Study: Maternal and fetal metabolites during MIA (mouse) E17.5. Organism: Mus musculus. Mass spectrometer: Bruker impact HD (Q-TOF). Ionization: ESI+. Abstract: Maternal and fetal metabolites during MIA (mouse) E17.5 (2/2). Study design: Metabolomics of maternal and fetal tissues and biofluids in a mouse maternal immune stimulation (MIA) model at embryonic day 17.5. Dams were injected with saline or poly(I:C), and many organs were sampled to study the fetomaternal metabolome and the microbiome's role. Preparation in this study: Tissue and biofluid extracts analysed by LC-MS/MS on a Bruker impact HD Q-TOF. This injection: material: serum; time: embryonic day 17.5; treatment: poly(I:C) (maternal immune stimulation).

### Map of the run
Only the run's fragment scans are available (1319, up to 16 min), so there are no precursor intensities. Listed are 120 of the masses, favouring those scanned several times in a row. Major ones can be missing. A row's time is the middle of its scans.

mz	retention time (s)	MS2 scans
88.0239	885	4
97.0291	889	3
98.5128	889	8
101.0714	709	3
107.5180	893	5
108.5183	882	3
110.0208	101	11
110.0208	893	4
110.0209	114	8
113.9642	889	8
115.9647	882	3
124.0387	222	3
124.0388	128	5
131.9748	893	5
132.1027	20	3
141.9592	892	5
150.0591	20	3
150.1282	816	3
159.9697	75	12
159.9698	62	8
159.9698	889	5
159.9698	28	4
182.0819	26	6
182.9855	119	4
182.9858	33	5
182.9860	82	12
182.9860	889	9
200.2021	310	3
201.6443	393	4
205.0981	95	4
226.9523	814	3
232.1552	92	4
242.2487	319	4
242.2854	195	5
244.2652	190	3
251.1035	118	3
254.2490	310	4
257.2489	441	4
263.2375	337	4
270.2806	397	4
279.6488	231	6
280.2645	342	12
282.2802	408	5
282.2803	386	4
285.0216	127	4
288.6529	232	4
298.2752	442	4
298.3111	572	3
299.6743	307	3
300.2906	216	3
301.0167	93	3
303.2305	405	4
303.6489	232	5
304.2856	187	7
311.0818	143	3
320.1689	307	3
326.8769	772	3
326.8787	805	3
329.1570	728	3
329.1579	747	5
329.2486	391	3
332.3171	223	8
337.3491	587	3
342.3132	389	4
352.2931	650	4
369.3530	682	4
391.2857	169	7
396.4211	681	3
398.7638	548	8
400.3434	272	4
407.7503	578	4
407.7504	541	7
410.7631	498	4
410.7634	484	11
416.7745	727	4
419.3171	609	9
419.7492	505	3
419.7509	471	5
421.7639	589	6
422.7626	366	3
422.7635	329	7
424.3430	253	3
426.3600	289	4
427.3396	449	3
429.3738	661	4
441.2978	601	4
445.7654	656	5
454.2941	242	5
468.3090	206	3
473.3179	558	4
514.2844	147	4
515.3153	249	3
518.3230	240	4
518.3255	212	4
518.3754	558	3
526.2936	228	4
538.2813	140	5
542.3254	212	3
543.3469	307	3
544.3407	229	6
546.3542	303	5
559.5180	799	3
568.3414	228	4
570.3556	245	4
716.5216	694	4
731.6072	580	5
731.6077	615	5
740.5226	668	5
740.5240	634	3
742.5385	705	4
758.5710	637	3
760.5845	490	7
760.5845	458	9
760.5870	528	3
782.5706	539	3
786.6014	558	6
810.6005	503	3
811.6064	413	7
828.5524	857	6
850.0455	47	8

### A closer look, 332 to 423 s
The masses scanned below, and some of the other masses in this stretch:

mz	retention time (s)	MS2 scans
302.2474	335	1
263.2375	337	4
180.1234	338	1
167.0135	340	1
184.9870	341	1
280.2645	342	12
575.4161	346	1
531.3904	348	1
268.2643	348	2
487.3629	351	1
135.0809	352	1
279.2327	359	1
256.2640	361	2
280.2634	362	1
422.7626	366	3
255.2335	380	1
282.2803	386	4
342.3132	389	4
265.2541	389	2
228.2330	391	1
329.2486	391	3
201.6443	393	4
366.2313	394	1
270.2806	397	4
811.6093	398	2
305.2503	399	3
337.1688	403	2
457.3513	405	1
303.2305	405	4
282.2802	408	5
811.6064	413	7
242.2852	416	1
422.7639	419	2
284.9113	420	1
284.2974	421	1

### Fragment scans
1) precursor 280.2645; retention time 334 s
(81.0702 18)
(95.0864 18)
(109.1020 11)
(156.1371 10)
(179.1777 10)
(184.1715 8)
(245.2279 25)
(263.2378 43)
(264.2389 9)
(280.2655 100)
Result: Assigned ions: 263.2378 C18H31O+, 245.2279 C18H29+. Probably FA 18:2 amide, C18H33NO, as [M+H]+. Estimated probability 0.78.

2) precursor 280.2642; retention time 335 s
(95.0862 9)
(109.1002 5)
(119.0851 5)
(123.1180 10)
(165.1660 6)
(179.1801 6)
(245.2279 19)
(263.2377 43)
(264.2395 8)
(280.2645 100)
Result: Assigned ions: 263.2377 C18H31O+, 245.2279 C18H29+. A weak lead: FA 18:2 amide, C18H33NO, [M+H]+. Estimated probability 0.60.

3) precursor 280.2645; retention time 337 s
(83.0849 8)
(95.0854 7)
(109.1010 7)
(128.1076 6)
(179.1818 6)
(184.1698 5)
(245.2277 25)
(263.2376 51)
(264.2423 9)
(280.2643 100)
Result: Assigned ions: 263.2376 C18H31O+, 245.2277 C18H29+, 83.0849 C6H11+. Probably FA 18:2 amide, C18H33NO, as [M+H]+. Estimated probability 0.75.

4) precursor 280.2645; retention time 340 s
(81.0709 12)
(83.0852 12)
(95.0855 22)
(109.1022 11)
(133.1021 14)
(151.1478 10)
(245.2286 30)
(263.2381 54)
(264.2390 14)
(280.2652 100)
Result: Fragments: 263.2381 C18H31O+, 133.1021 C10H13+, 95.0855 C7H11+. A weak lead: FA 18:2 amide, C18H33NO, [M+H]+. Estimated probability 0.56.

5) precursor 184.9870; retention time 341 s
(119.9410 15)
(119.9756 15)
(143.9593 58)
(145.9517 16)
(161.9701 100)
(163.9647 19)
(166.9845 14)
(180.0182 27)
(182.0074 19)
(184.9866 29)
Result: Reads as inorganic or metal-containing ion. This scan alone may not settle the call. Estimated probability 0.73.

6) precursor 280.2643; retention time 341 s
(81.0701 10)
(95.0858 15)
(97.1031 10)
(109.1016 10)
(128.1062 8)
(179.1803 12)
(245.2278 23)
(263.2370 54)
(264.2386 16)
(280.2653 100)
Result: Fragments: 263.2370 C18H31O+, 245.2278 C18H29+, 179.1803 C13H23+, 95.0858 C7H11+. A weak lead: FA 18:2 amide, C18H33NO, [M+H]+. Estimated probability 0.58.

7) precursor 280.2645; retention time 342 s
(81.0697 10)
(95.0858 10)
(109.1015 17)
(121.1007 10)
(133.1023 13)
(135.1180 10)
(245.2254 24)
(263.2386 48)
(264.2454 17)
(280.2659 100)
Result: Fragment formulas: 263.2386 C18H31O+, 245.2254 C18H29+, 109.1015 C8H13+. Probably FA 18:2 amide, C18H33NO, as [M+H]+. Estimated probability 0.89.

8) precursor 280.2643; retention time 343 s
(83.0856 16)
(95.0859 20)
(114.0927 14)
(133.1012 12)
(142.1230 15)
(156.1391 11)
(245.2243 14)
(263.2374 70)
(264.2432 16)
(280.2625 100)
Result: Assigned product ions: 263.2374 C18H31O+, 95.0859 C7H11+, 83.0856 C6H11+. A weak lead: FA 18:2 amide, C18H33NO, [M+H]+. Estimated probability 0.58.

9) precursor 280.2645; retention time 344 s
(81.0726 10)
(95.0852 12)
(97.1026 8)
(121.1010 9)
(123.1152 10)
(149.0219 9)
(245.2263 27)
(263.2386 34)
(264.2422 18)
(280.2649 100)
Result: Fragment formulas: 263.2386 C18H31O+, 245.2263 C18H29+, 121.1010 C9H13+, 95.0852 C7H11+. A weak lead: FA 18:2 amide, C18H33NO, [M+H]+.

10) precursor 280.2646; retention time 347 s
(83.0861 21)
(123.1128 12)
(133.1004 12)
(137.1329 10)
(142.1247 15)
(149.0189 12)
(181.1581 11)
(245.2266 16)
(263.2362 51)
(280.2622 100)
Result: Fragment formulas: 263.2362 C18H31O+, 245.2266 C18H29+, 133.1004 C10H13+, 83.0861 C6H11+. A weak lead: FA 18:2 amide, C18H33NO, [M+H]+. Estimated probability 0.58.

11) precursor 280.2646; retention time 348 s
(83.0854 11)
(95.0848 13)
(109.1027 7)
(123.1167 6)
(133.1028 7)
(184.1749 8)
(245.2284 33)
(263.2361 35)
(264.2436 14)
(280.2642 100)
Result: Fragments: 263.2361 C18H31O+, 245.2284 C18H29+, 95.0848 C7H11+. A weak lead: FA 18:2 amide, C18H33NO, [M+H]+. Estimated probability 0.58.

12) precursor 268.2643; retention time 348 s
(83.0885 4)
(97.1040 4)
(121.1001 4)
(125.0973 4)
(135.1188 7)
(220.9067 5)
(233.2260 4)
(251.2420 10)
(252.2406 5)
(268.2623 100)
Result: Assigned ions: 233.2260 C17H29+, 125.0973 C8H13O+. Ion formula probably C17H34NO+.

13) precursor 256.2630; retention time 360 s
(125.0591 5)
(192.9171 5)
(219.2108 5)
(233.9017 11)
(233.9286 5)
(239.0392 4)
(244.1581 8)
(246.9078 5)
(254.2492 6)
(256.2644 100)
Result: Ion formula probably C16H34NO+.

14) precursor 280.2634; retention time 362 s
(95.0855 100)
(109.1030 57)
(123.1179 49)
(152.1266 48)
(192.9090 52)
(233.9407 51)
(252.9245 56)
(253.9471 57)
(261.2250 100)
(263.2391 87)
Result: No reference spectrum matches. Ranked ion formulas (unconfirmed): C18H34NO+ 0.27. Low-mass fragments fit 123.1179 C9H15+, 95.0855 C7H11+.

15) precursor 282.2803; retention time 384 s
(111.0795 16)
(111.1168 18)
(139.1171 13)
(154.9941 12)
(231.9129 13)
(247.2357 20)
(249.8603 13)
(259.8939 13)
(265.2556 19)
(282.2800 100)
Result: Assigned product ions: 111.1168 C8H15+, 111.0795 C7H11O+. Ion formula probably C18H36NO+.

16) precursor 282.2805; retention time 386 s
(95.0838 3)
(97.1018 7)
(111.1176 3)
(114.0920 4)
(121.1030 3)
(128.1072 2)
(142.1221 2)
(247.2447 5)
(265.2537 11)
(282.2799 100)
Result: A weak lead: FA 18:1 amide, C18H35NO, [M+H]+. Estimated probability 0.54.

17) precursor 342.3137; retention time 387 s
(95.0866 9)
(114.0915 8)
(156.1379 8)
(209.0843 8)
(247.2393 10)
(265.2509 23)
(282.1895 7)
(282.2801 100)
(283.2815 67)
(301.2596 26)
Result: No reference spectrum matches. Formula: undetermined. Low-mass fragments fit 95.0866 C7H11+.

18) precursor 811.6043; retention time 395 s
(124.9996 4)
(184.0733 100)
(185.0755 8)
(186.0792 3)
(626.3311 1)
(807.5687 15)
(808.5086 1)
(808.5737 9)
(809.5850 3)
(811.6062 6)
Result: Probably PC 38:4, C46H84NO8P, as [M+H]+. The selected precursor is its M+1 isotope peak. Estimated probability 0.82.

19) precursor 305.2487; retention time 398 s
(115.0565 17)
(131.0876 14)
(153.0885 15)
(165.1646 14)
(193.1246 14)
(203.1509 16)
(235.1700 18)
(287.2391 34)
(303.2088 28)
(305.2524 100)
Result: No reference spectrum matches. Formula: undetermined. Precursor loses H2O to 287.2391. Low-mass fragments fit 165.1646 C12H21+.

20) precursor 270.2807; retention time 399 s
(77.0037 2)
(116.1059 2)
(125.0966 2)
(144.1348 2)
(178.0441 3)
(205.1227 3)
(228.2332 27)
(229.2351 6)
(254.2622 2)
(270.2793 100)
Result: C17H36NO+; most likely C17H35NO as [M+H]+. No structure assigned. Estimated probability 0.80.
Chance of each structure for C17H35NO [M+H]+: N-propyltetradecanamide, CCCCCCCCCCCCCC(=O)NCCC 0.16; none of these 0.84

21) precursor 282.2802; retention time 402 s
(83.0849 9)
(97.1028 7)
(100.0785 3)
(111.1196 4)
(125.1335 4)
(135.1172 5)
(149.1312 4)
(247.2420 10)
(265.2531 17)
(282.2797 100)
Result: Peaks explained: 265.2531 C18H33O+, 247.2420 C18H31+, 149.1312 C11H17+, 135.1172 C10H15+, 125.1335 C9H17+, 83.0849 C6H11+. Probably FA 18:1 amide, C18H35NO, as [M+H]+. Estimated probability 0.81.

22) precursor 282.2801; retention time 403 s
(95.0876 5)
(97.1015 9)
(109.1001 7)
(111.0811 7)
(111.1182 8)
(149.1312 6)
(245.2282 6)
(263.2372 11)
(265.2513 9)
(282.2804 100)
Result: Peaks explained: 265.2513 C18H33O+, 111.1182 C8H15+, 97.1015 C7H13+. Ion formula C18H36NO+; adduct and structure open. Estimated probability 0.98.

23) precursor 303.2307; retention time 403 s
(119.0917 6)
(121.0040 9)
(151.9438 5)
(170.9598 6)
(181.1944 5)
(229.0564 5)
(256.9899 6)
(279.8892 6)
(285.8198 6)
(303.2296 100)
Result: Ion formula probably C18H32NaO2+. This ion alone may not settle the call.

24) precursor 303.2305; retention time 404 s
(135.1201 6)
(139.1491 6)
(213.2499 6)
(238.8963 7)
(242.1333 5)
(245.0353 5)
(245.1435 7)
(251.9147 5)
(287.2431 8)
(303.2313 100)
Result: Ion formula probably C18H32NaO2+. This ion alone may not settle the call.

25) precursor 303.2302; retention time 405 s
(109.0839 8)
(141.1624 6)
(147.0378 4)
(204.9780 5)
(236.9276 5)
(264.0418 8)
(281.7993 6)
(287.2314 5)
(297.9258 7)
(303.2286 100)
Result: Ion formula probably C18H32NaO2+. This ion alone may not settle the call.

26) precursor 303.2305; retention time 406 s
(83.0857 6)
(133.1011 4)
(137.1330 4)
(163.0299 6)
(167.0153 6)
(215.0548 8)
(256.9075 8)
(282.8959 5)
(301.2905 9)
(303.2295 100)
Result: Ion formula probably C18H32NaO2+. This ion alone may not settle the call.

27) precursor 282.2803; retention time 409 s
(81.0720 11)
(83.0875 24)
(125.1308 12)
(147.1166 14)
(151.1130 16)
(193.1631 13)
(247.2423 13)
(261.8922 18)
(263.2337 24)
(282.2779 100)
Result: Ion formula probably C18H36NO+. This scan alone may not settle the call.

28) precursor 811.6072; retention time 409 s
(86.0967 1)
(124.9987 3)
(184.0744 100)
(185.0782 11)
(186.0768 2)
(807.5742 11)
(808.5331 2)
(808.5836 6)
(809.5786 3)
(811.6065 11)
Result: A weak lead: PC 38:4, C46H84NO8P, [M+H]+. The selected precursor is its M+1 isotope peak. Estimated probability 0.55.

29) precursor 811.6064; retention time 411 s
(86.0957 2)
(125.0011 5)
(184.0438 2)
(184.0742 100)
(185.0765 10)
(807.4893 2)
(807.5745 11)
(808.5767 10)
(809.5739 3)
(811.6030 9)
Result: Probably PC 38:4, C46H84NO8P, as [M+H]+. The selected precursor is its M+1 isotope peak. Estimated probability 0.77.

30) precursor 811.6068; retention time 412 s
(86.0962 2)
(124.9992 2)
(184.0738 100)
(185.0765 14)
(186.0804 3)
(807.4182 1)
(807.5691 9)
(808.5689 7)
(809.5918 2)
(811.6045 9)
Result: Probably PC 38:4, C46H84NO8P, as [M+H]+. The selected precursor is its M+1 isotope peak. Estimated probability 0.72.

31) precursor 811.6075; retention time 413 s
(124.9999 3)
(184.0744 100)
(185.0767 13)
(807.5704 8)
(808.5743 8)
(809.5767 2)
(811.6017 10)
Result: A weak lead: PC 38:4, C46H84NO8P, [M+H]+. The selected precursor is its M+1 isotope peak. Estimated probability 0.64.

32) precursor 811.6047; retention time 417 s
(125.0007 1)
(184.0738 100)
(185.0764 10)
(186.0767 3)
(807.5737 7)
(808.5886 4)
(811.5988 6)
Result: Probably PC 38:4, C46H84NO8P, as [M+H]+. The selected precursor is its M+1 isotope peak. Estimated probability 0.79.

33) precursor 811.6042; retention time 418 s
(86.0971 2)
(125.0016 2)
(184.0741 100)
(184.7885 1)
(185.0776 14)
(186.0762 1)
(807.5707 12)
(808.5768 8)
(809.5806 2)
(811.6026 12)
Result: Probably PC 38:4, C46H84NO8P, as [M+H]+. The selected precursor is its M+1 isotope peak. Estimated probability 0.79.

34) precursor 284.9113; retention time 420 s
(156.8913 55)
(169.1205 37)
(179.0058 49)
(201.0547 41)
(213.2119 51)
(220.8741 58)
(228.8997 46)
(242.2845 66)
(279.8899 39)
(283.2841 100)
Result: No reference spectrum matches. Formula: undetermined.

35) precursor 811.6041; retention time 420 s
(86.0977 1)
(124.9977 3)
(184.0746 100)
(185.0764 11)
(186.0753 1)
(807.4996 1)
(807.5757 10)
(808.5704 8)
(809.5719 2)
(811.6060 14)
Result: Probably PC 38:4, C46H84NO8P, as [M+H]+. The selected precursor is its M+1 isotope peak. Estimated probability 0.86.

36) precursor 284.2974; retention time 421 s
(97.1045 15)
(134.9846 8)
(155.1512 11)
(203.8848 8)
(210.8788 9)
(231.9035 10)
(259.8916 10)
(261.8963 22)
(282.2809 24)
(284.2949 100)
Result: Ion formula probably C18H38NO+. This scan alone may not settle the call.

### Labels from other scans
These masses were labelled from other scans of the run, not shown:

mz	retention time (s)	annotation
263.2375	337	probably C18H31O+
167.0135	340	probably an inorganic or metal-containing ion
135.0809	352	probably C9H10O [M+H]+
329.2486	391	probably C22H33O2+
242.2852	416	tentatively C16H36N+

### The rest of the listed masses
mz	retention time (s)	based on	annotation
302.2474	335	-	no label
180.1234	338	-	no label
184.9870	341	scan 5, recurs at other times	probably an inorganic or metal-containing ion (perhaps background, or a peak's tail)
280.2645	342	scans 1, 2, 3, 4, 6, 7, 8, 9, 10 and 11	likely FA 18:2 amide, C18H33NO [M+H]+
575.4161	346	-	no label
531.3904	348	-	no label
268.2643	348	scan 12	tentatively C17H34NO+
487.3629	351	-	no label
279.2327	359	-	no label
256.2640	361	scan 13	tentatively C16H34NO+
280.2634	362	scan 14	no label
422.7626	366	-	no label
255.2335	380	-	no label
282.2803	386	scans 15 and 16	tentatively FA 18:1 amide, C18H35NO [M+H]+, usually a lab contaminant
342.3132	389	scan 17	no label
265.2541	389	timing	probably [M+H-NH3]+ of the molecule that gives 282.2803 (tentatively FA 18:1 amide), usually a lab contaminant
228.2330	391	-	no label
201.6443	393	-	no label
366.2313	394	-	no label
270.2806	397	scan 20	probably C17H35NO [M+H]+
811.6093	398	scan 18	perhaps an isotope peak of C46H85NO8P+
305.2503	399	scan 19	no label
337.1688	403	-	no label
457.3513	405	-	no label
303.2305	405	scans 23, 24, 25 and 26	tentatively C18H32NaO2+
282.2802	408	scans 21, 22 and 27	likely FA 18:1 amide, C18H35NO [M+H]+, usually a lab contaminant
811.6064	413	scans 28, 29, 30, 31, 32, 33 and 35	perhaps an isotope peak of C46H85NO8P+
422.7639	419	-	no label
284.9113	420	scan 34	no label
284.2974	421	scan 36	tentatively C18H38NO+

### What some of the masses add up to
- At 386 s, 2 masses probably come from one molecule, tentatively FA 18:1 amide (C18H35NO), usually a lab contaminant: 282.2803 [M+H]+ and 265.2541 [M+H-NH3]+.